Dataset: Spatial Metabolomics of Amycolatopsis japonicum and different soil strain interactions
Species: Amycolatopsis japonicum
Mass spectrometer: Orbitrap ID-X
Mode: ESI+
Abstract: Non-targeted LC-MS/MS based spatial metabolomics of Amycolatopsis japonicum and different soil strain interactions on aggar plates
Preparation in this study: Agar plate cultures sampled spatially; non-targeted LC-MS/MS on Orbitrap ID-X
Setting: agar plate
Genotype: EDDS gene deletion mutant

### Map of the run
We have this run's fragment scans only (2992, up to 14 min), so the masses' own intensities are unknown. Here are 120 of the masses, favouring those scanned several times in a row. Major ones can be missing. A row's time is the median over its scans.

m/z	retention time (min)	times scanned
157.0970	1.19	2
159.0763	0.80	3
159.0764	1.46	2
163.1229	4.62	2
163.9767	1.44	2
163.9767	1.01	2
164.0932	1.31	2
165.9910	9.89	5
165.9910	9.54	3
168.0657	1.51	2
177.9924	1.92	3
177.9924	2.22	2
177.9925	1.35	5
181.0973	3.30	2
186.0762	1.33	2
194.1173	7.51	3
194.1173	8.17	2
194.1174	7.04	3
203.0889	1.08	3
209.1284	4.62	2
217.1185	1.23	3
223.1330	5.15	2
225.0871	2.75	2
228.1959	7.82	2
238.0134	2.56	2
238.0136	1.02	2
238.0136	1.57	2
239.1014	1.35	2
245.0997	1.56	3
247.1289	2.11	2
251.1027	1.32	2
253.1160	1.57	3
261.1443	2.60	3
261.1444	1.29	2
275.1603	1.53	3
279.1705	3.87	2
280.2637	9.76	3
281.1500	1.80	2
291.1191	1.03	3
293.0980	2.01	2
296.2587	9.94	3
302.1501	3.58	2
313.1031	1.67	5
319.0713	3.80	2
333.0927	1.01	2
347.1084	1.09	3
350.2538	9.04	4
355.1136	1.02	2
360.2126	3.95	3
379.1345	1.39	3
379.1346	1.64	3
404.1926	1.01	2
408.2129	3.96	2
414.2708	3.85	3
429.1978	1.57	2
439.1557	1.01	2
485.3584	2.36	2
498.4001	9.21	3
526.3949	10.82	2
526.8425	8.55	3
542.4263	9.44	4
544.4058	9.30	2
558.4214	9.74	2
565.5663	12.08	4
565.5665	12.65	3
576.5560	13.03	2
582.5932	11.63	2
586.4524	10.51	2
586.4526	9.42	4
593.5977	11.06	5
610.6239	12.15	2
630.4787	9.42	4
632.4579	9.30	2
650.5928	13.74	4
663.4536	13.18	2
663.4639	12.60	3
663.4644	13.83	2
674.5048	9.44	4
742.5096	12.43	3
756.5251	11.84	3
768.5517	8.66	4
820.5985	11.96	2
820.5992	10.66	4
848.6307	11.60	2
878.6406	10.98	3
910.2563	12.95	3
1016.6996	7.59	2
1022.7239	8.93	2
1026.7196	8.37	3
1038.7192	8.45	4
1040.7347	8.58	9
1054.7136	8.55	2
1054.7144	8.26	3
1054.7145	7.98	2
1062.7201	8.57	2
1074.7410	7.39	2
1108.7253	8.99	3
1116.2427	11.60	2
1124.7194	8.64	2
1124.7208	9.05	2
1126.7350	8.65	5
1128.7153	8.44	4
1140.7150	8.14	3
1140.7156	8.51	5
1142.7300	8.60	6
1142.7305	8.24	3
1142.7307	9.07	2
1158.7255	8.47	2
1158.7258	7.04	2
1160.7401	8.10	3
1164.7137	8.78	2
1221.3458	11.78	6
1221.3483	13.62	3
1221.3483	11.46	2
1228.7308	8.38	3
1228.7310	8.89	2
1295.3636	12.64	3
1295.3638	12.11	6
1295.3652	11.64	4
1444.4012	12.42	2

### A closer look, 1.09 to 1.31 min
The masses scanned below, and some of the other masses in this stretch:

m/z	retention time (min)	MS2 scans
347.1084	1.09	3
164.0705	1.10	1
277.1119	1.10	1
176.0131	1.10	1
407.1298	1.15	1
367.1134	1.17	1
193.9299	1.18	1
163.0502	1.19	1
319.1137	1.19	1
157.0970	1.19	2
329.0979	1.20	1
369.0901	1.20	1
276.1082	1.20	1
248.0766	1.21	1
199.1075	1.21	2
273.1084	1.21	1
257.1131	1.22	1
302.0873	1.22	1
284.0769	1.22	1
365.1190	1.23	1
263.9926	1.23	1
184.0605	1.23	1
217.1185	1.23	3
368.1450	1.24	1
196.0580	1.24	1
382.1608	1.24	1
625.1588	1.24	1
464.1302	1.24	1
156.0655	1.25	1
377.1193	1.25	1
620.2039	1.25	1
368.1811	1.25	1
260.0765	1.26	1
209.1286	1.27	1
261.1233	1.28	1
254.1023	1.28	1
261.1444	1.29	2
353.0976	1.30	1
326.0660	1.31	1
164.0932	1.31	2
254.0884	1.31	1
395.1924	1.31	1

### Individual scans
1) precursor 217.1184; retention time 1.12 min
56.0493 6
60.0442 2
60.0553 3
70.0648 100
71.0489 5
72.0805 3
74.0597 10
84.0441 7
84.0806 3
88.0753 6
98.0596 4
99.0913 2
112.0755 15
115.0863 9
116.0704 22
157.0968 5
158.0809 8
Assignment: Ion C9H17N2O4+, likely [M+H]+ of C9H16N2O4; structure open. Confidence 0.98. Likely class: Carboxylic acids and derivatives.
Assigned peaks: 56.0493 = C3H6N+ loss of C6H11NO4; 70.0648 = C4H8N+ loss of C5H9NO4; 71.0489 = C4H7O+ loss of C5H10N2O3; 74.0597 = C3H8NO+ loss of C6H9NO3; 84.0441 = C4H6NO+ loss of C5H11NO3; 88.0753 = C4H10NO+ loss of C5H7NO3; 98.0596 = C5H8NO+ loss of C4H9NO3; 112.0755 = C6H10NO+ loss of C3H7NO3; 115.0863 = C5H11N2O+ loss of C4H6O3; 116.0704 = C5H10NO2+ loss of C4H7NO2; 157.0968 = C7H13N2O2+ loss of C2H4O2; 158.0809 = C7H12NO3+ loss of C2H5NO
Possible structures for C9H16N2O4 [M+H]+ (probability): 0.27 2,5-Bis(acetylamino)pentanoic acid, CC(=O)NCCCC(NC(C)=O)C(=O)O; 0.04 5-amino-2-(diacetylamino)pentanoic acid, CC(=O)N(C(C)=O)C(CCCN)C(=O)O; 0.69 other

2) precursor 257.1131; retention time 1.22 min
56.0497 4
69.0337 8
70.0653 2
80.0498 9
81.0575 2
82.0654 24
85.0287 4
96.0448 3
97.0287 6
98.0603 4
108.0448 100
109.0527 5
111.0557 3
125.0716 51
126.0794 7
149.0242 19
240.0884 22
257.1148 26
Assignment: Tentatively 1-(beta-Ribofuranosyl)-1,4-dihydronicotinamide, NC(=O)C1=CN(C2OC(CO)C(O)C2O)C=CC1 (C11H16N2O5, [M+H]+). Confidence 0.52.
Assigned peaks: 56.0497 = C3H6N+; 69.0337 = C4H5O+ loss of C7H12N2O4; 80.0498 = C5H6N+ loss of C6H11NO5; 82.0654 = C5H8N+ loss of C6H9NO5; 97.0287 = C5H5O2+ loss of C6H12N2O3; 98.0603 = C5H8NO+ loss of C6H9NO4; 108.0448 = C6H6NO+ loss of C5H11NO4; 125.0716 = C6H9N2O+ loss of C5H8O4; 257.1148 = C11H17N2O5+ (precursor)
Possible structures for C11H16N2O5 [M+H]+ (probability): 0.52 1-(beta-Ribofuranosyl)-1,4-dihydronicotinamide, NC(=O)C1=CN(C2OC(CO)C(O)C2O)C=CC1; 0.48 other

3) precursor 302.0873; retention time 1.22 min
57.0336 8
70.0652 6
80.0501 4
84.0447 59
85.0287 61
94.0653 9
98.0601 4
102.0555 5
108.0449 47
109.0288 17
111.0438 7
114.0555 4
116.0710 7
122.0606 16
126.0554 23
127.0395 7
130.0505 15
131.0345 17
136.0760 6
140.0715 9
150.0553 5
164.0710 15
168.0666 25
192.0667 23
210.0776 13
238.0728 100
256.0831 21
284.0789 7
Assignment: Ion C12H16NO8+, likely [M+H]+ of C12H15NO8; structure open. Confidence 0.94. Likely class: Carboxylic acids and derivatives.
Assigned peaks: 57.0336 = C3H5O+; 70.0652 = C4H8N+; 80.0501 = C5H6N+; 84.0447 = C4H6NO+; 85.0287 = C4H5O2+; 94.0653 = C6H8N+; 98.0601 = C5H8NO+; 102.0555 = C4H8NO2+; 108.0449 = C6H6NO+ loss of C6H10O7; 109.0288 = C6H5O2+ loss of C6H11NO6; 111.0438 = C6H7O2+ loss of C6H9NO6; 114.0555 = C5H8NO2+ loss of C7H8O6; 116.0710 = C5H10NO2+ loss of C7H6O6; 122.0606 = C7H8NO+ loss of C5H8O7; 126.0554 = C6H8NO2+ loss of C6H8O6; 127.0395 = C6H7O3+ loss of C6H9NO5; 130.0505 = C5H8NO3+ loss of C7H8O5; 131.0345 = C5H7O4+ loss of C7H9NO4; 136.0760 = C8H10NO+ loss of C4H6O7; 150.0553 = C8H8NO2+ loss of C4H8O6; 164.0710 = C9H10NO2+ loss of C3H6O6

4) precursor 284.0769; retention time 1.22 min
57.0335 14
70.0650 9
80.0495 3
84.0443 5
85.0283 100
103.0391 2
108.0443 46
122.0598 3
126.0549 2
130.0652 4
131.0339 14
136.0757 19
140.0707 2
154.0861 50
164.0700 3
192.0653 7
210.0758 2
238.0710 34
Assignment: Elutes with scan 3, and the two masses fit one molecule, C12H15NO8, as [M+H]+ there and [M+H-H2O]+ here. That would make the ion C12H14NO7+.
Assigned peaks: 57.0335 = C3H5O+; 70.0650 = C4H8N+; 84.0443 = C4H6NO+; 85.0283 = C4H5O2+ loss of C8H9NO5; 108.0443 = C6H6NO+ loss of C6H8O6; 131.0339 = C5H7O4+ loss of C7H7NO3; 136.0757 = C8H10NO+ loss of C4H4O6; 154.0861 = C8H12NO2+ loss of C4H2O5; 192.0653 = C10H10NO3+ loss of C2H4O4; 238.0710 = C11H12NO5+ loss of CH2O2

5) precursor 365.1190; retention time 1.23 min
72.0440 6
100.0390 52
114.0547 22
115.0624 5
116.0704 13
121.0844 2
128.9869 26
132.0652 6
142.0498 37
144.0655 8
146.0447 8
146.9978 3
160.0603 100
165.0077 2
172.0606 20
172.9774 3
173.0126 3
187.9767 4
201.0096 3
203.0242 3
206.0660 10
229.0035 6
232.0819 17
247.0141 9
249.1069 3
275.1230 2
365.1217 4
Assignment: Ion C13H21N2O10+, likely [M+H]+ of C13H20N2O10; structure open. Confidence 0.94. Likely class: Carboxylic acids and derivatives.
Assigned peaks: 72.0440 = C3H6NO+; 100.0390 = C4H6NO2+; 114.0547 = C5H8NO2+; 116.0704 = C5H10NO2+; 132.0652 = C5H10NO3+; 142.0498 = C6H8NO3+; 144.0655 = C6H10NO3+; 146.0447 = C5H8NO4+; 160.0603 = C6H10NO4+; 172.0606 = C7H10NO4+ loss of C6H11NO6; 206.0660 = C7H12NO6+ loss of C6H9NO4; 232.0819 = C9H14NO6+ loss of C4H7NO4; 365.1217 = C13H21N2O10+ (precursor)

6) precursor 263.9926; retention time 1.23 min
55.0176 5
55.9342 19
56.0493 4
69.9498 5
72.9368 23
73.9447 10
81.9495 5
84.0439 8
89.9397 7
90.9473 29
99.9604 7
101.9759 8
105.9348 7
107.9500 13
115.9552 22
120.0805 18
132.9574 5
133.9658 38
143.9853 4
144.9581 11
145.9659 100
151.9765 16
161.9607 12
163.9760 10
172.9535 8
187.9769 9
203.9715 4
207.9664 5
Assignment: Reads as inorganic or metal-containing ion. Confidence 0.80.

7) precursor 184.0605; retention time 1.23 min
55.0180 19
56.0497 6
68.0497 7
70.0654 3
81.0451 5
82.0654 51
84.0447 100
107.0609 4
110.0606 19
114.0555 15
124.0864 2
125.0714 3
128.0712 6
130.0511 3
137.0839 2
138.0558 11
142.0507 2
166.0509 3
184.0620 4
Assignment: Ion formula C8H10NO4+; adduct and structure open. Confidence 0.99.
Assigned peaks: 55.0180 = C3H3O+ loss of C5H7NO3; 56.0497 = C3H6N+ loss of C5H4O4; 68.0497 = C4H6N+ loss of C4H4O4; 82.0654 = C5H8N+ loss of C3H2O4; 84.0447 = C4H6NO+ loss of C4H4O3; 110.0606 = C6H8NO+ loss of C2H2O3; 114.0555 = C5H8NO2+ loss of C3H2O2; 128.0712 = C6H10NO2+ loss of C2O2; 184.0620 = C8H10NO4+ (precursor)

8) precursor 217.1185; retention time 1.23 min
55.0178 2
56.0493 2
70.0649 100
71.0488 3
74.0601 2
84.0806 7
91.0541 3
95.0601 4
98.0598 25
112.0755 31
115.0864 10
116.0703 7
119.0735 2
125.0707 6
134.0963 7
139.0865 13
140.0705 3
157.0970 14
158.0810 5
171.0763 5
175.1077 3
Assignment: Ion C9H17N2O4+, likely [M+H]+ of C9H16N2O4; structure open. Confidence 0.99. Likely class: Carboxylic acids and derivatives.
Assigned peaks: 70.0649 = C4H8N+ loss of C5H9NO4; 84.0806 = C5H10N+ loss of C4H7NO4; 98.0598 = C5H8NO+ loss of C4H9NO3; 112.0755 = C6H10NO+ loss of C3H7NO3; 115.0864 = C5H11N2O+ loss of C4H6O3; 116.0703 = C5H10NO2+ loss of C4H7NO2; 125.0707 = C6H9N2O+ loss of C3H8O3; 139.0865 = C7H11N2O+ loss of C2H6O3; 157.0970 = C7H13N2O2+ loss of C2H4O2; 158.0810 = C7H12NO3+ loss of C2H5NO; 171.0763 = C7H11N2O3+ loss of C2H6O
Possible structures for C9H16N2O4 [M+H]+ (probability): 0.36 2,5-Bis(acetylamino)pentanoic acid, CC(=O)NCCCC(NC(C)=O)C(=O)O; 0.03 5-amino-2-(diacetylamino)pentanoic acid, CC(=O)N(C(C)=O)C(CCCN)C(=O)O; 0.61 other

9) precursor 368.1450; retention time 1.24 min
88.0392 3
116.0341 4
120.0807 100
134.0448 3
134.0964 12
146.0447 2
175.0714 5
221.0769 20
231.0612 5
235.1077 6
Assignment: Ion C16H22N3O7+, likely [M+H]+ of C16H21N3O7; structure open. Confidence 0.99. Likely class: Carboxylic acids and derivatives.
Assigned peaks: 120.0807 = C8H10N+; 134.0964 = C9H12N+; 175.0714 = C6H11N2O4+ loss of C10H11NO3; 221.0769 = C7H13N2O6+ loss of C9H9NO; 231.0612 = C8H11N2O6+ loss of C8H11NO; 235.1077 = C12H15N2O3+ loss of C4H7NO4
Possible structures for C16H21N3O7 [M+H]+ (probability): 0.06 Phe-Ser-Asp, NC(Cc1ccccc1)C(=O)NC(CO)C(=O)NC(CC(=O)O)C(=O)O; 0.05 NC(Cc1ccccc1)C(=O)NC(CNC(CC(=O)O)C(=O)O)C(=O)O (in silico); 0.89 other

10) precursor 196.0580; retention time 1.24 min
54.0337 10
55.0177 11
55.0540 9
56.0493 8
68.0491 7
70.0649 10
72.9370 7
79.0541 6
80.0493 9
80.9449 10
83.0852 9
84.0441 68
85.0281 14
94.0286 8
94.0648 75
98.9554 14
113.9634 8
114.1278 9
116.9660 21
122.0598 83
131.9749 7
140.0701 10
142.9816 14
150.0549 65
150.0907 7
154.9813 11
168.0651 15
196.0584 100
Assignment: Best ion formula, uncertain: C7H11NNaO4+. This ion alone may not settle the call. Confidence 0.82.
Assigned peaks: 54.0337 = C3H4N+ loss of C4H7NaO4; 55.0177 = C3H3O+ loss of C4H8NNaO3; 55.0540 = C4H7+ loss of C3H4NNaO4; 56.0493 = C3H6N+ loss of C4H5NaO4; 68.0491 = C4H6N+ loss of C3H5NaO4; 70.0649 = C4H8N+ loss of C3H3NaO4; 79.0541 = C6H7+ loss of CH4NNaO4; 80.0493 = C5H6N+ loss of C2H5NaO4; 83.0852 = C6H11+ loss of CNNaO4; 84.0441 = C4H6NO+ loss of C3H5NaO3; 85.0281 = C4H5O2+ loss of C3H6NNaO2; 94.0286 = C5H4NO+; 94.0648 = C6H8N+ loss of CH3NaO4; 122.0598 = C7H8NO+; 196.0584 = C7H11NNaO4+ (precursor)

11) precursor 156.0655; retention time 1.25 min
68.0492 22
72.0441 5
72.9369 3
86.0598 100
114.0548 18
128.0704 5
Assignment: Ion formula C7H10NO3+; adduct and structure open. Confidence 1.00.
Assigned peaks: 68.0492 = C4H6N+ loss of C3H4O3; 72.0441 = C3H6NO+ loss of C4H4O2; 86.0598 = C4H8NO+ loss of C3H2O2; 114.0548 = C5H8NO2+ loss of C2H2O; 128.0704 = C6H10NO2+ loss of CO

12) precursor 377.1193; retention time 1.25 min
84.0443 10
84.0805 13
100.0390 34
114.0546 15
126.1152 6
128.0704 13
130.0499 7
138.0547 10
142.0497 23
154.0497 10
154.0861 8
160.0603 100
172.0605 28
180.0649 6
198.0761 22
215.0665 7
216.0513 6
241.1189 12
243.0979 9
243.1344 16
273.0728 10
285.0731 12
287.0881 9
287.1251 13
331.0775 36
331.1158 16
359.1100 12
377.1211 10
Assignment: Ion C14H21N2O10+, likely [M+H]+ of C14H20N2O10; structure open. Confidence 0.94. Likely class: Carboxylic acids and derivatives.
Assigned peaks: 84.0443 = C4H6NO+; 84.0805 = C5H10N+; 100.0390 = C4H6NO2+; 114.0546 = C5H8NO2+; 128.0704 = C6H10NO2+; 130.0499 = C5H8NO3+; 138.0547 = C7H8NO2+; 142.0497 = C6H8NO3+; 154.0497 = C7H8NO3+; 154.0861 = C8H12NO2+; 160.0603 = C6H10NO4+; 172.0605 = C7H10NO4+; 180.0649 = C9H10NO3+ loss of C5H11NO7; 198.0761 = C9H12NO4+ loss of C5H9NO6; 215.0665 = C8H11N2O5+ loss of C6H10O5; 243.0979 = C10H15N2O5+ loss of C4H6O5; 243.1344 = C11H19N2O4+ loss of C3H2O6; 331.0775 = C12H15N2O9+ loss of C2H6O; 377.1211 = C14H21N2O10+ (precursor)

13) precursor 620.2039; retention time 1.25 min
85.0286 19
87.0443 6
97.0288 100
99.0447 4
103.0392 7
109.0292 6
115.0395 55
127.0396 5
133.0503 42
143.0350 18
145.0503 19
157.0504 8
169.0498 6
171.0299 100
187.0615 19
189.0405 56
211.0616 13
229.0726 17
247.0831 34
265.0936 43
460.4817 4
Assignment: Best ion formula, uncertain: C22H38NO19+. Confidence 0.80. Likely class: Organooxygen compounds. This ion alone may not settle the call.
Assigned peaks: 85.0286 = C4H5O2+; 87.0443 = C4H7O2+; 97.0288 = C5H5O2+; 103.0392 = C4H7O3+; 109.0292 = C6H5O2+; 115.0395 = C5H7O3+; 127.0396 = C6H7O3+; 169.0498 = C8H9O4+; 187.0615 = C11H9NO2+•; 211.0616 = C13H9NO2+•; 229.0726 = C13H11NO3+•; 247.0831 = C13H13NO4+•; 265.0936 = C13H15NO5+•

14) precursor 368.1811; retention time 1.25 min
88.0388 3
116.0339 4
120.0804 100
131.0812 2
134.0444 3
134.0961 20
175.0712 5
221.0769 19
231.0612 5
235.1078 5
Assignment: Small ions: 134.0961 C9H12N+, 120.0804 C8H10N+. Candidate ion formulas, none certain: C17H26N3O6+, score 0.33.

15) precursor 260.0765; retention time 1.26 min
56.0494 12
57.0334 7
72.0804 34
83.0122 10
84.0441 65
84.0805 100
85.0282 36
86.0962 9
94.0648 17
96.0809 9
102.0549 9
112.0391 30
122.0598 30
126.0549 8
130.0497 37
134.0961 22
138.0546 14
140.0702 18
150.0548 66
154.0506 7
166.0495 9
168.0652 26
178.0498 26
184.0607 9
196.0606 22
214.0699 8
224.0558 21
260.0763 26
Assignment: Best ion formula, uncertain: C10H14NO7+. Confidence 0.81. Likely class: Carboxylic acids and derivatives.
Assigned peaks: 56.0494 = C3H6N+; 57.0334 = C3H5O+; 72.0804 = C4H10N+ loss of C6H4O7; 83.0122 = C4H3O2+ loss of C6H11NO5; 84.0441 = C4H6NO+ loss of C6H8O6; 84.0805 = C5H10N+ loss of C5H4O7; 85.0282 = C4H5O2+ loss of C6H9NO5; 94.0648 = C6H8N+ loss of C4H6O7; 96.0809 = C6H10N+ loss of C4H4O7; 102.0549 = C4H8NO2+ loss of C6H6O5; 112.0391 = C5H6NO2+ loss of C5H8O5; 122.0598 = C7H8NO+ loss of C3H6O6; 126.0549 = C6H8NO2+ loss of C4H6O5; 130.0497 = C5H8NO3+ loss of C5H6O4; 138.0546 = C7H8NO2+ loss of C3H6O5; 140.0702 = C7H10NO2+ loss of C3H4O5; 150.0548 = C8H8NO2+ loss of C2H6O5; 166.0495 = C8H8NO3+ loss of C2H6O4; 168.0652 = C8H10NO3+ loss of C2H4O4; 178.0498 = C9H8NO3+; 184.0607 = C8H10NO4+ loss of C2H4O3; 196.0606 = C9H10NO4+ loss of CH2O2 + H2O; 214.0699 = C9H12NO5+ loss of CH2O2; 224.0558 = C10H10NO5+ loss of 2 H2O; 260.0763 = C10H14NO7+ (precursor)
Possible structures for C10H13NO7 [M+H]+ (probability): 0.06 O=C(O)CCC(C(=O)O)n1c(O)cc(CO)c1O (in silico); 0.04 2-(4-carboxy-2-oxopyrrolidin-1-yl)pentanedioic acid, O=C(O)CCC(C(=O)O)N1CC(C(=O)O)CC1=O; 0.03 O=C(O)CCC(C(=O)O)N1C(=O)CCC1C(=O)O (in silico); 0.87 other

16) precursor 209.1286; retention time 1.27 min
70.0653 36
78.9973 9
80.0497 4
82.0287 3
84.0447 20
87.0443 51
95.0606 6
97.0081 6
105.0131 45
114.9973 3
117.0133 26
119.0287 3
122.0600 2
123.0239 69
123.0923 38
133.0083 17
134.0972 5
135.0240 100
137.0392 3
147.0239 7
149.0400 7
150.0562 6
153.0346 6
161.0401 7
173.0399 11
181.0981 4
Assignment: Ion formula C11H17N2O2+; adduct and structure open. This scan alone may not settle the call. Much of the strong signal is not assigned to this ion.

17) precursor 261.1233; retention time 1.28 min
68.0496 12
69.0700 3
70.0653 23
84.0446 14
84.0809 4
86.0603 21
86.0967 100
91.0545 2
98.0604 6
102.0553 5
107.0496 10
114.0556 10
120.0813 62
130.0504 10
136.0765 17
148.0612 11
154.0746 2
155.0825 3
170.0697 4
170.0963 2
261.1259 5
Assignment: Ion C14H17N2O3+, likely [M+H]+ of C14H16N2O3; structure open. Confidence 0.85. Likely class: Carboxylic acids and derivatives.
Assigned peaks: 68.0496 = C4H6N+ loss of C10H11NO3; 70.0653 = C4H8N+ loss of C10H9NO3; 84.0446 = C4H6NO+ loss of C10H11NO2; 86.0603 = C4H8NO+ loss of C10H9NO2; 86.0967 = C5H12N+ loss of C9H5NO3; 98.0604 = C5H8NO+ loss of C9H9NO2; 102.0553 = C4H8NO2+ loss of C10H9NO; 107.0496 = C7H7O+ loss of C7H10N2O2; 114.0556 = C5H8NO2+ loss of C9H9NO; 120.0813 = C8H10N+ loss of C6H7NO3; 130.0504 = C5H8NO3+ loss of C9H9N; 261.1259 = C14H17N2O3+ (precursor)
Possible structures for C14H16N2O3 [M+H]+ (probability): 0.28 cyclo(Phe-4-Hyp), O=C1C(Cc2ccccc2)N=C(O)C2CC(O)CN12; 0.25 cyclo(tyrosyl-prolyl), O=C1NC(Cc2ccc(O)cc2)C(=O)N2CCCC12; 0.12 cyclo(-L-Phe-D-6-Hyp), O=C1C(Cc2ccccc2)N=C(O)C2(O)CCCN12; 0.35 other

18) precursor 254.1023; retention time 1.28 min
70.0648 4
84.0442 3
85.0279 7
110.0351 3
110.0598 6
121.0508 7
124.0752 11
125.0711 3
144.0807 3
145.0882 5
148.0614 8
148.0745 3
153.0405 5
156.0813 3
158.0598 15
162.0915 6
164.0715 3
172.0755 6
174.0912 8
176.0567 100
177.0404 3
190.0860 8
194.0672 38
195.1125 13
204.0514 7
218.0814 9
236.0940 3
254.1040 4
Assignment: Ion formula C12H16NO5+; adduct and structure open. This scan alone may not settle the call.

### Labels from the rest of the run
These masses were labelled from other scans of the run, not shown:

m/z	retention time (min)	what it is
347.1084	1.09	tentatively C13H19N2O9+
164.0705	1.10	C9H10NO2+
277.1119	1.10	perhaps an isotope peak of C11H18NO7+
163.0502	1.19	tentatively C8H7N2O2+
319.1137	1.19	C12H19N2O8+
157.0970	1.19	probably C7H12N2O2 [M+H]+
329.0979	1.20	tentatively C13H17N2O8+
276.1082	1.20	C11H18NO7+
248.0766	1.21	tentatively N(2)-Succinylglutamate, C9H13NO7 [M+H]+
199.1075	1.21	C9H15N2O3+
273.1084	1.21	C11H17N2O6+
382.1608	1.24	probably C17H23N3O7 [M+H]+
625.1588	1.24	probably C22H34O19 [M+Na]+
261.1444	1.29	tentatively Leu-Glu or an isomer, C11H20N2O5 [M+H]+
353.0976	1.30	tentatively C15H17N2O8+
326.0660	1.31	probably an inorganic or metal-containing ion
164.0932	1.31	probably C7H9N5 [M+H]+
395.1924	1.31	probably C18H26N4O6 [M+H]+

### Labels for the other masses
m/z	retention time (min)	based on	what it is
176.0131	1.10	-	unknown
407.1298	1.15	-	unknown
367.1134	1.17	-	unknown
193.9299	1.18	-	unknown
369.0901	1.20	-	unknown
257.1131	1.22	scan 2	tentatively 1-(beta-Ribofuranosyl)-1,4-dihydronicotinamide, C11H16N2O5 [M+H]+
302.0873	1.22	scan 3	probably C12H15NO8 [M+H]+
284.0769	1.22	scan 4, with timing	probably [M+H-H2O]+ of the molecule that gives 302.0873 (C12H15NO8)
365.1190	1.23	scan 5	probably C13H20N2O10 [M+H]+
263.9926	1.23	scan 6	probably an inorganic or metal-containing ion
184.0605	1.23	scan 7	C8H10NO4+
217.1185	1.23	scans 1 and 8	probably C9H16N2O4 [M+H]+
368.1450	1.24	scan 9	probably C16H21N3O7 [M+H]+
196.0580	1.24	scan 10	tentatively C7H11NNaO4+
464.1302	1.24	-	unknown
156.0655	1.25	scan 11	C7H10NO3+
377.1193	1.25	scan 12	probably C14H20N2O10 [M+H]+
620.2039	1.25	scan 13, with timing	probably [M+NH4]+ of the molecule that gives 625.1588 (C22H34O19)
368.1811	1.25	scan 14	unknown
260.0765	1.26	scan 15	tentatively C10H14NO7+
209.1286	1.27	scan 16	probably C11H17N2O2+ (the spectrum may be mixed)
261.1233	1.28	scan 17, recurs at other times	probably C14H16N2O3 [M+H]+ (perhaps background, or a peak's tail)
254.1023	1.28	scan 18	probably C12H16NO5+
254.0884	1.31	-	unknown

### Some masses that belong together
- At 1.22 min, 2 masses probably come from one molecule, C12H15NO8: 302.0873 [M+H]+ and 284.0769 [M+H-H2O]+.
- At 1.24 min, 2 masses probably come from one molecule, C22H34O19: 625.1588 [M+Na]+ and 620.2039 [M+NH4]+.